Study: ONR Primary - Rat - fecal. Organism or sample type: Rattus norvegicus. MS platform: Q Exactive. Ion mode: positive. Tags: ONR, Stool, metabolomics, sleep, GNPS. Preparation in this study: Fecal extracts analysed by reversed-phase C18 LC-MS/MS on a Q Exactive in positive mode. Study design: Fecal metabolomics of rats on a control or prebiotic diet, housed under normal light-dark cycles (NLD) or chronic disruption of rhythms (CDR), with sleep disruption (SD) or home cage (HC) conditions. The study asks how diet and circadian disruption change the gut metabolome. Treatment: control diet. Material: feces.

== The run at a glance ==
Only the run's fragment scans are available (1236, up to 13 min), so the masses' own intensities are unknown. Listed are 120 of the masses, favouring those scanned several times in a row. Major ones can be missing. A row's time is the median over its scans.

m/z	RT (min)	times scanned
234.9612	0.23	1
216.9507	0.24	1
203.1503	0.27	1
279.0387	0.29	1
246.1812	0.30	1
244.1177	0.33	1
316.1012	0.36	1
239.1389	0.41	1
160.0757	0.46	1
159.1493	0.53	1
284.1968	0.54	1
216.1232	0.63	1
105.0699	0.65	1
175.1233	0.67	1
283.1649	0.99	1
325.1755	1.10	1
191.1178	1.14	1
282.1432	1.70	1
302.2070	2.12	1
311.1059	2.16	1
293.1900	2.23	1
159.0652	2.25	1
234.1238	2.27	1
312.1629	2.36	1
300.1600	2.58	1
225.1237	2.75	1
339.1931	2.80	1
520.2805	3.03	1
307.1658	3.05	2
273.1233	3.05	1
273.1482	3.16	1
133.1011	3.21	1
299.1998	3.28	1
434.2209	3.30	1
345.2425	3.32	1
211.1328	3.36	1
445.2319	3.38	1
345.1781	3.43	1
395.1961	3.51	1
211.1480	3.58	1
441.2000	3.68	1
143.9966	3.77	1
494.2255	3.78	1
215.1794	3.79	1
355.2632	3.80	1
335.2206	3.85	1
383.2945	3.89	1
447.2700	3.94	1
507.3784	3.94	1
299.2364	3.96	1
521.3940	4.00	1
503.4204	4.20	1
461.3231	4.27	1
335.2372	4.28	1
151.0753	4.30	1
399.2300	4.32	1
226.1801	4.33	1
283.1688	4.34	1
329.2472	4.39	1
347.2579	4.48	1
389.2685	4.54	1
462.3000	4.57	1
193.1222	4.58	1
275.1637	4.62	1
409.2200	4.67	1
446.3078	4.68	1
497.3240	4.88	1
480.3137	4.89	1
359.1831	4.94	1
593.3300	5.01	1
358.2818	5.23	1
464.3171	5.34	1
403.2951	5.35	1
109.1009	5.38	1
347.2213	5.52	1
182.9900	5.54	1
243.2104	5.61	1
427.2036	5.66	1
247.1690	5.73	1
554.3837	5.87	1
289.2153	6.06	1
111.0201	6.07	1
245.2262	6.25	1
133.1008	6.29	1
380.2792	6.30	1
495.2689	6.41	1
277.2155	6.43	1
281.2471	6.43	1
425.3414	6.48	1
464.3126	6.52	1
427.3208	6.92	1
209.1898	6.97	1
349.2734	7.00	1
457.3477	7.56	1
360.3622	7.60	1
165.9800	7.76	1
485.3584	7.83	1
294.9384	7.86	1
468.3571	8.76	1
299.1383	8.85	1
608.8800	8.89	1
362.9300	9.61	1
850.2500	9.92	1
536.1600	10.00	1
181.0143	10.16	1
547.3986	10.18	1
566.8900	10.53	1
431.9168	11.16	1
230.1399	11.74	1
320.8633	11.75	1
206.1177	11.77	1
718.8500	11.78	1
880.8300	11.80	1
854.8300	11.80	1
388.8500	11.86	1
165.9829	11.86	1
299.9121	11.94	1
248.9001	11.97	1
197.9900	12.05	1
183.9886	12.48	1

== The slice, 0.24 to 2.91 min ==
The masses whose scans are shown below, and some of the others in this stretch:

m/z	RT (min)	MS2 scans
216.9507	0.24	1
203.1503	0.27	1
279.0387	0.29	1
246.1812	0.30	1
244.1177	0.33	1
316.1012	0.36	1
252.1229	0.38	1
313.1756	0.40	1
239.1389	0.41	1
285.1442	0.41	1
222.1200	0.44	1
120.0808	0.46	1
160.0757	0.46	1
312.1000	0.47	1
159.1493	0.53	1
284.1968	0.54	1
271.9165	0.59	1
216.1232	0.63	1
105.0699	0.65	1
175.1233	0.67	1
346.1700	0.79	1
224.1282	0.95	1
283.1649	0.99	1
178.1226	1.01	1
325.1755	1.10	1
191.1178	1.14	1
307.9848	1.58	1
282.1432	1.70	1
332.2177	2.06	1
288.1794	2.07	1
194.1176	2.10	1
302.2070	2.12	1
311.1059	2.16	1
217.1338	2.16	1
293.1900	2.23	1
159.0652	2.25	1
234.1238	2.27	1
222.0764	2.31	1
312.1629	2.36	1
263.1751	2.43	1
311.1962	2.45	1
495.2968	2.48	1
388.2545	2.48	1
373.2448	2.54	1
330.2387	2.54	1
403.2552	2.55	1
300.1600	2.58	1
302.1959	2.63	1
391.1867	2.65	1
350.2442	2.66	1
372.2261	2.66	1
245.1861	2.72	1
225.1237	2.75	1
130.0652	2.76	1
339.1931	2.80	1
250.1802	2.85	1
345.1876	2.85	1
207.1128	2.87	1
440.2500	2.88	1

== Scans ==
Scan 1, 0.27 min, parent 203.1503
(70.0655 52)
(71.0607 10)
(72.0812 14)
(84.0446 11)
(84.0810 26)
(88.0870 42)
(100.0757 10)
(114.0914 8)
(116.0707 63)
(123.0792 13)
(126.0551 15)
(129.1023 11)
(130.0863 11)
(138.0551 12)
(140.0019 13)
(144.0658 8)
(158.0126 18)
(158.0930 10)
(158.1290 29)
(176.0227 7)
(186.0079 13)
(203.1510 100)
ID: Likely formula C8H18N4O2 ([M+H]+, ion C8H19N4O2+). Likely class: Carboxylic acids and derivatives.
Assigned peaks:
- m/z 203.1510 C8H19N4O2+ precursor
- m/z 158.1290 C7H16N3O+ (loss of CH3NO)
- m/z 158.0930 C6H12N3O2+ (loss of C2H7N)
- m/z 130.0863 C6H12NO2+ (loss of C2H7N3)
- m/z 129.1023 C6H13N2O+ (loss of C2H6N2O)
- m/z 123.0792 C6H9N3+•
- m/z 116.0707 C5H10NO2+ (loss of C3H9N3)
- m/z 114.0914 C6H12NO+ (loss of C2H7N3O)
- m/z 100.0757 C5H10NO+
- m/z 88.0870 C3H10N3+
- m/z 84.0810 C5H10N+
- m/z 84.0446 C4H6NO+
- m/z 72.0812 C4H10N+
- m/z 71.0607 C3H7N2+
- m/z 70.0655 C4H8N+
Candidates for C8H18N4O2 [M+H]+, with the chance of each:
- Symmetric dimethylarginine, CN=C(NC)NCCCC(N)C(=O)O 0.48
- none of these 0.52

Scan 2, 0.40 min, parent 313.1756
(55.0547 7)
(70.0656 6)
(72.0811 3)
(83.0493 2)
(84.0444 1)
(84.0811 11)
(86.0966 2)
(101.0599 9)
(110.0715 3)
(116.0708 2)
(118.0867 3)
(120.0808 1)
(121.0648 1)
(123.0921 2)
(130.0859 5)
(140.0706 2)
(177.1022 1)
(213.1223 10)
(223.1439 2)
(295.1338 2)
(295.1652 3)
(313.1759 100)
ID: Tentative composition C15H25N2O5+.
Assigned peaks:
- m/z 313.1759 C15H25N2O5+ precursor
- m/z 295.1652 C15H23N2O4+ (loss of H2O)
- m/z 223.1439 C12H19N2O2+ (loss of C3H6O3)
- m/z 177.1022 C10H13N2O+
- m/z 140.0706 C7H10NO2+
- m/z 130.0859 C6H12NO2+
- m/z 123.0921 C7H11N2+
- m/z 121.0648 C8H9O+
- m/z 120.0808 C8H10N+
- m/z 118.0867 C5H12NO2+
- m/z 116.0708 C5H10NO2+
- m/z 101.0599 C5H9O2+
- m/z 86.0966 C5H12N+
- m/z 84.0811 C5H10N+
- m/z 84.0444 C4H6NO+
- m/z 83.0493 C5H7O+
- m/z 72.0811 C4H10N+
- m/z 70.0656 C4H8N+
- m/z 55.0547 C4H7+

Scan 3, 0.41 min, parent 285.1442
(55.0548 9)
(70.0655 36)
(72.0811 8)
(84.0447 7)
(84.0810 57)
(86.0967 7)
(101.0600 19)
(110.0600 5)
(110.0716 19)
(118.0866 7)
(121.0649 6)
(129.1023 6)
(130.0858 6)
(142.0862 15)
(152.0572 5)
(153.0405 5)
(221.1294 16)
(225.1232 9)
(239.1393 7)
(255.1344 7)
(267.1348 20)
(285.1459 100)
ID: Likely formula C13H20N2O5 ([M+H]+, ion C13H21N2O5+).
Assigned peaks:
- m/z 285.1459 C13H21N2O5+ precursor
- m/z 267.1348 C13H19N2O4+ (loss of H2O)
- m/z 255.1344 C12H19N2O4+ (loss of CH2O)
- m/z 239.1393 C12H19N2O3+ (loss of CH2O2)
- m/z 225.1232 C11H17N2O3+ (loss of C2H4O2)
- m/z 221.1294 C12H17N2O2+ (loss of CH2O2 + H2O)
- m/z 142.0862 C7H12NO2+
- m/z 130.0858 C6H12NO2+
- m/z 129.1023 C6H13N2O+
- m/z 121.0649 C8H9O+
- m/z 118.0866 C5H12NO2+
- m/z 110.0600 C6H8NO+
- m/z 101.0600 C5H9O2+
- m/z 86.0967 C5H12N+
- m/z 84.0810 C5H10N+
- m/z 84.0447 C4H6NO+
- m/z 72.0811 C4H10N+
- m/z 70.0655 C4H8N+
- m/z 55.0548 C4H7+

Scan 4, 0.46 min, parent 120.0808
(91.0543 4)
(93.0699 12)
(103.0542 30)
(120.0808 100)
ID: Ion formula C8H10N+; adduct and structure open. Possibly formed in the source.
Assigned peaks:
- m/z 120.0808 C8H10N+ precursor
- m/z 103.0542 C8H7+ (loss of NH3)
- m/z 93.0699 C7H9+ (loss of HCN)
- m/z 91.0543 C7H7+ (loss of CH3N)

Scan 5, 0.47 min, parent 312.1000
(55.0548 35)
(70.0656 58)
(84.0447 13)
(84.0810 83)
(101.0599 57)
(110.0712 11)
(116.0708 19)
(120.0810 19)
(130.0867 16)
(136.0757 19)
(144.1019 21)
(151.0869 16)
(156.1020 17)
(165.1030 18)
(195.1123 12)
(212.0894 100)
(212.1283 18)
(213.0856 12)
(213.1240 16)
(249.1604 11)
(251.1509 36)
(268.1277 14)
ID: Low-mass fragments fit 165.1030 C9H13N2O+, 156.1020 C8H14NO2+, 151.0869 C8H11N2O+, 144.1019 C7H14NO2+, 136.0757 C8H10NO+, 130.0867 C6H12NO2+, 120.0810 C8H10N+, 116.0708 C5H10NO2+, 110.0712 C5H8N3+, 101.0599 C5H9O2+, 84.0810 C5H10N+, 84.0447 C4H6NO+, 70.0656 C4H8N+, 55.0548 C4H7+.

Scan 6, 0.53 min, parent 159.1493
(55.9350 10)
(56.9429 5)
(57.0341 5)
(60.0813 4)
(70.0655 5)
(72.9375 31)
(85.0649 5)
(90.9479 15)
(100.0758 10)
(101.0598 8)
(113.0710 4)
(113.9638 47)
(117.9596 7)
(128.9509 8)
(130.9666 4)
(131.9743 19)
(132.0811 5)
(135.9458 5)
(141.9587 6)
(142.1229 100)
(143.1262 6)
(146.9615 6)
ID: Likely formula C8H18N2O ([M+H]+, ion C8H19N2O+). Some main peaks are unassigned, so the spectrum may be mixed.

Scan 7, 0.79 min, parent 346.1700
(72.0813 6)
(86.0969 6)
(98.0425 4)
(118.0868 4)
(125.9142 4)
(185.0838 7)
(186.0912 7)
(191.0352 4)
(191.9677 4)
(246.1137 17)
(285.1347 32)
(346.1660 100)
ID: Low-mass fragments fit 118.0868 C5H12NO2+, 86.0969 C5H12N+, 72.0813 C4H10N+.

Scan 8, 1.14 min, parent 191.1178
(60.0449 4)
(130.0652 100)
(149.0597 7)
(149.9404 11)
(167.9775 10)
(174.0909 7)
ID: [M+H]+ of C11H14N2O, probably Tryptophanol, NC(CO)Cc1c[nH]c2ccccc12. Likely class: Indoles and derivatives.
Assigned peaks:
- m/z 174.0909 C11H12NO+ (loss of NH3)
- m/z 130.0652 C9H8N+ indolylmethyl (quinolinium)
- m/z 60.0449 C2H6NO+
Candidates for C11H14N2O [M+H]+, with the chance of each:
- Tryptophanol, NC(CO)Cc1c[nH]c2ccccc12 0.70
- none of these 0.30

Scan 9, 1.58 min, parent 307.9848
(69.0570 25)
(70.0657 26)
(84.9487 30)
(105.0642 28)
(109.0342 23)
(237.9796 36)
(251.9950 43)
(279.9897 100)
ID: Precursor loses CO to 279.9897. Low-mass fragments fit 70.0657 C4H8N+.

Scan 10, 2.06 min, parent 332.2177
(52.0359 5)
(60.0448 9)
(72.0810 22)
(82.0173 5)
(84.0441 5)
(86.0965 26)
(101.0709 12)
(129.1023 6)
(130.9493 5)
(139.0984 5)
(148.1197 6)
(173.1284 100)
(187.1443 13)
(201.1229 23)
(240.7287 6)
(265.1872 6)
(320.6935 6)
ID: Likely formula C15H29N3O5 ([M+H]+, ion C15H30N3O5+).
Assigned peaks:
- m/z 201.1229 C9H17N2O3+
- m/z 187.1443 C9H19N2O2+
- m/z 173.1284 C8H17N2O2+
- m/z 129.1023 C6H13N2O+
- m/z 101.0709 C4H9N2O+
- m/z 86.0965 C5H12N+
- m/z 84.0441 C4H6NO+
- m/z 72.0810 C4H10N+
- m/z 60.0448 C2H6NO+
Candidates for C15H29N3O5 [M+H]+, with the chance of each:
- Thr-Val-Leu, CC(C)CC(NC(=O)C(NC(=O)C(N)C(C)O)C(C)C)C(=O)O 0.21
- Thr-Val-Ile, CCC(C)C(NC(=O)C(NC(=O)C(N)C(C)O)C(C)C)C(=O)O 0.09
- none of these 0.70

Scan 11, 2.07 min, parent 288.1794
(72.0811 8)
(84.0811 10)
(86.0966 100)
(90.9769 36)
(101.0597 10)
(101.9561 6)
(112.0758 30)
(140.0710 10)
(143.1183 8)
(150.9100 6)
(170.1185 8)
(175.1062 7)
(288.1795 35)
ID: Likely formula C14H25NO5 ([M+H]+, ion C14H26NO5+). This scan alone may not settle the call.
Assigned peaks:
- m/z 288.1795 C14H26NO5+ precursor
- m/z 170.1185 C9H16NO2+
- m/z 140.0710 C7H10NO2+
- m/z 112.0758 C6H10NO+
- m/z 101.0597 C5H9O2+
- m/z 86.0966 C5H12N+
- m/z 84.0811 C5H10N+
- m/z 72.0811 C4H10N+

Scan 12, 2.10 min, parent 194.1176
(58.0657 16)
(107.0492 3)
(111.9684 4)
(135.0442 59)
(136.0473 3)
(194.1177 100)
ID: [M]+ of C11H16NO2; a weak lead is (4-carboxyphenyl)methyl-trimethylazanium, C[N+](C)(C)Cc1ccc(C(=O)O)cc1 or something close to it.
Assigned peaks:
- m/z 194.1177 C11H16NO2+ precursor
- m/z 135.0442 C8H7O2+ (loss of C3H9N)
- m/z 107.0492 C7H7O+ (loss of C4H9NO)
- m/z 58.0657 C3H8N+
Candidates for C11H16NO2 [M]+, with the chance of each:
- (4-carboxyphenyl)methyl-trimethylazanium, C[N+](C)(C)Cc1ccc(C(=O)O)cc1 0.48
- (3-carboxyphenyl)methyl-trimethylazanium, C[N+](C)(C)Cc1cccc(C(=O)O)c1 0.06
- none of these 0.46

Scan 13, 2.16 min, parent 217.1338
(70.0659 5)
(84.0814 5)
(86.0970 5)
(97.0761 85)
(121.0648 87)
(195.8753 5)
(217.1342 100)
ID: Tentative composition C13H17N2O+.
Assigned peaks:
- m/z 217.1342 C13H17N2O+ precursor
- m/z 121.0648 C8H9O+ (loss of C5H8N2)
- m/z 97.0761 C5H9N2+
- m/z 86.0970 C5H12N+
- m/z 84.0814 C5H10N+
- m/z 70.0659 C4H8N+

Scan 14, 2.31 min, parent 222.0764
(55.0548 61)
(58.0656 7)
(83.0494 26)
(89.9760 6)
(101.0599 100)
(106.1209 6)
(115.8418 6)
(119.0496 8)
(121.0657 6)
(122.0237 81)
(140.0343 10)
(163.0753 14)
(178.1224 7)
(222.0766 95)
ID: Tentative composition C11H12NO4+. Another ion of the same compound would help confirm this.
Assigned peaks:
- m/z 222.0766 C11H12NO4+ precursor
- m/z 163.0753 C10H11O2+ (loss of CHNO2)
- m/z 140.0343 C6H6NO3+ (loss of C5H6O)
- m/z 122.0237 C6H4NO2+
- m/z 121.0657 C8H9O+
- m/z 119.0496 C8H7O+
- m/z 101.0599 C5H9O2+
- m/z 83.0494 C5H7O+
- m/z 58.0656 C3H8N+
- m/z 55.0548 C4H7+

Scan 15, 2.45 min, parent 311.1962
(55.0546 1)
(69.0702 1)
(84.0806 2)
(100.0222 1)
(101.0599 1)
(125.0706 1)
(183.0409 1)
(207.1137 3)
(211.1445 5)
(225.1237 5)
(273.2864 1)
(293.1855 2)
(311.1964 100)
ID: Tentative composition C16H27N2O4+.
Assigned peaks:
- m/z 311.1964 C16H27N2O4+ precursor
- m/z 293.1855 C16H25N2O3+ (loss of H2O)
- m/z 225.1237 C11H17N2O3+ (loss of C5H10O)
- m/z 211.1445 C11H19N2O2+
- m/z 207.1137 C11H15N2O2+
- m/z 183.0409 C7H7N2O4+
- m/z 125.0706 C6H9N2O+
- m/z 101.0599 C5H9O2+
- m/z 84.0806 C5H10N+
- m/z 69.0702 C5H9+
- m/z 55.0546 C4H7+

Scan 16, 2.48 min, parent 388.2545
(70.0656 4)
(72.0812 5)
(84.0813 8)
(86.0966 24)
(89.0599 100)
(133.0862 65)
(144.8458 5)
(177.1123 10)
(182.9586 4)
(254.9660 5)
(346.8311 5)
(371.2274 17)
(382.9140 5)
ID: Ion formula C16H38NO9+; adduct and structure open. Likely class: Organooxygen compounds.
Assigned peaks:
- m/z 371.2274 C16H35O9+ (loss of NH3)
- m/z 177.1123 C8H17O4+
- m/z 133.0862 C6H13O3+
- m/z 89.0599 C4H9O2+

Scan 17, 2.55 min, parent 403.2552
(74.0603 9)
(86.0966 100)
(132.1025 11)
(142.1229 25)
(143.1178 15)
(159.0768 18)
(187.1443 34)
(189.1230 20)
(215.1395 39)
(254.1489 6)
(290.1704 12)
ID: Likely formula C18H34N4O6 ([M+H]+, ion C18H35N4O6+). Likely class: Polypeptides.
Assigned peaks:
- m/z 290.1704 C12H24N3O5+
- m/z 215.1395 C10H19N2O3+
- m/z 189.1230 C8H17N2O3+
- m/z 187.1443 C9H19N2O2+
- m/z 159.0768 C6H11N2O3+
- m/z 143.1178 C7H15N2O+
- m/z 142.1229 C8H16NO+
- m/z 132.1025 C6H14NO2+
- m/z 86.0966 C5H12N+
- m/z 74.0603 C3H8NO+

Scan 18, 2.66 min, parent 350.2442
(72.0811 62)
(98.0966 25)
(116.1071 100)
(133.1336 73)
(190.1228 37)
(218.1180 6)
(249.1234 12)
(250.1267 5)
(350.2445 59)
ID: Likely formula C19H31N3O3 ([M+H]+, ion C19H32N3O3+). Likely class: Carboxylic acids and derivatives.
Assigned peaks:
- m/z 350.2445 C19H32N3O3+ precursor
- m/z 249.1234 C13H17N2O3+
- m/z 218.1180 C13H16NO2+
- m/z 190.1228 C12H16NO+
- m/z 133.1336 C6H17N2O+
- m/z 116.1071 C6H14NO+
- m/z 98.0966 C6H12N+
- m/z 72.0811 C4H10N+

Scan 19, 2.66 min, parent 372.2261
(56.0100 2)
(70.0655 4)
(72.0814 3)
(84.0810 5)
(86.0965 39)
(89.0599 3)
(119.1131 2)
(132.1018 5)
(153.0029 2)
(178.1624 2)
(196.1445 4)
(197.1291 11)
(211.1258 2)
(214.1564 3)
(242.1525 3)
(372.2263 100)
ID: Comes out with scan 18, and the two masses fit one molecule, C19H31N3O3, as [M+H]+ there and [M+Na]+ here. That would make the ion C19H31N3NaO3+.
Assigned peaks:
- m/z 372.2263 C19H31N3NaO3+ precursor
- m/z 242.1525 C14H21NNaO+
- m/z 214.1564 C13H21NNa+
- m/z 197.1291 C10H17N2O2+
- m/z 196.1445 C10H18N3O+
- m/z 132.1018 C6H14NO2+
- m/z 86.0965 C5H12N+
- m/z 84.0810 C5H10N+
- m/z 72.0814 C4H10N+
- m/z 70.0655 C4H8N+

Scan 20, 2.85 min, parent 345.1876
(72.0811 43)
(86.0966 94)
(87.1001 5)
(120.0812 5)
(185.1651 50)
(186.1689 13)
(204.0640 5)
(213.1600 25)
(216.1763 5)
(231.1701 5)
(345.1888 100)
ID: Tentative composition C13H25N6O5+. The call may need more than this one scan.
Assigned peaks:
- m/z 345.1888 C13H25N6O5+ precursor
- m/z 231.1701 C11H23N2O3+
- m/z 213.1600 C11H21N2O2+
- m/z 185.1651 C10H21N2O+
- m/z 120.0812 C8H10N+
- m/z 86.0966 C5H12N+
- m/z 72.0811 C4H10N+

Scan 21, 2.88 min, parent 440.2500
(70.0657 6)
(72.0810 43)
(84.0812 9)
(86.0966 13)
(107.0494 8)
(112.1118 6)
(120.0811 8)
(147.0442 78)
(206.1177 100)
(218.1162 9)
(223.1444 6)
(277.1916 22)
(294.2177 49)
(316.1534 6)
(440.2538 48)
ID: Tentative composition C20H34N5O6+. Another ion of the same compound would help confirm this.
Assigned peaks:
- m/z 440.2538 C20H34N5O6+ precursor
- m/z 316.1534 C18H22NO4+
- m/z 294.2177 C16H28N3O2+
- m/z 277.1916 C16H25N2O2+
- m/z 223.1444 C12H19N2O2+
- m/z 206.1177 C12H16NO2+
- m/z 147.0442 C9H7O2+
- m/z 120.0811 C8H10N+
- m/z 112.1118 C7H14N+
- m/z 107.0494 C7H7O+
- m/z 86.0966 C5H12N+
- m/z 84.0812 C5H10N+
- m/z 72.0810 C4H10N+
- m/z 70.0657 C4H8N+

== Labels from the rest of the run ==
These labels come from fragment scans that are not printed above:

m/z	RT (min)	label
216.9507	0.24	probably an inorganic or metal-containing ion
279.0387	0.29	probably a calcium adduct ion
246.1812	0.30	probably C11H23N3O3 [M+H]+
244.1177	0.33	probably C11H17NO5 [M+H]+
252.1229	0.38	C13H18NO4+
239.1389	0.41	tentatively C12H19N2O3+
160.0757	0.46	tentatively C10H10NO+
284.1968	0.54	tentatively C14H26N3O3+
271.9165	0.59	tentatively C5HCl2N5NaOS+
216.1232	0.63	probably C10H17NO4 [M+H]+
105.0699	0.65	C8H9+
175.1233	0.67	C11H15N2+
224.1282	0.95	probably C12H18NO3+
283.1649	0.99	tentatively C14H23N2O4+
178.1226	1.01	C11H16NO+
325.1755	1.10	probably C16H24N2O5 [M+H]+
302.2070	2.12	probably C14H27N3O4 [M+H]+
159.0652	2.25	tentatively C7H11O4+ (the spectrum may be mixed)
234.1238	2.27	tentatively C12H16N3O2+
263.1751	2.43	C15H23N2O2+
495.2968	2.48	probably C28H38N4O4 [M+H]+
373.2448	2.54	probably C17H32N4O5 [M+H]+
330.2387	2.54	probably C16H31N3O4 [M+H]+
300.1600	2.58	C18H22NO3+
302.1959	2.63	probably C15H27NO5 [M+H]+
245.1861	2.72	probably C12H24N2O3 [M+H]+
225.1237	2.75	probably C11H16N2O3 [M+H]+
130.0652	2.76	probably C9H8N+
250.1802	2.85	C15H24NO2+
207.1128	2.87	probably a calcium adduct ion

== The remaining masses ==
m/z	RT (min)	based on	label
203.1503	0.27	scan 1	probably C8H18N4O2 [M+H]+
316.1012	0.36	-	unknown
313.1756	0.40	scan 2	tentatively C15H25N2O5+
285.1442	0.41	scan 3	probably C13H20N2O5 [M+H]+
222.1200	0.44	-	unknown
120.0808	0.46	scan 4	C8H10N+
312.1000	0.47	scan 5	unknown
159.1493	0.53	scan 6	probably C8H18N2O [M+H]+ (the spectrum may be mixed)
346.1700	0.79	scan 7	unknown
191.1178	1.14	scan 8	likely Tryptophanol, C11H14N2O [M+H]+
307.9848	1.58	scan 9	unknown
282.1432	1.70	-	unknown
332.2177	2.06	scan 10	probably C15H29N3O5 [M+H]+
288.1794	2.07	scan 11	probably C14H25NO5 [M+H]+
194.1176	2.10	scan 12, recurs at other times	tentatively (4-carboxyphenyl)methyl-trimethylazanium or an isomer, C11H16NO2 [M]+, usually a lab contaminant (perhaps background, or a peak's tail)
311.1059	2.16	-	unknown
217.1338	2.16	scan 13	tentatively C13H17N2O+
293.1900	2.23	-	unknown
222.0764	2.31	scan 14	tentatively C11H12NO4+
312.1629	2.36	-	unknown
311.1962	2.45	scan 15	tentatively C16H27N2O4+
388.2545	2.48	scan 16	C16H38NO9+
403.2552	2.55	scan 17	probably C18H34N4O6 [M+H]+
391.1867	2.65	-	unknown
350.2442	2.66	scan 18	probably C19H31N3O3 [M+H]+
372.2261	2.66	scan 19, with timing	probably [M+Na]+ of the molecule that gives 350.2442 (C19H31N3O3)
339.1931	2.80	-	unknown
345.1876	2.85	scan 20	tentatively C13H25N6O5+
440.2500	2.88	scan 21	tentatively C20H34N5O6+

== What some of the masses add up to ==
- At 2.66 min, 2 masses probably come from one molecule, C19H31N3O3: 350.2442 [M+H]+ and 372.2261 [M+Na]+.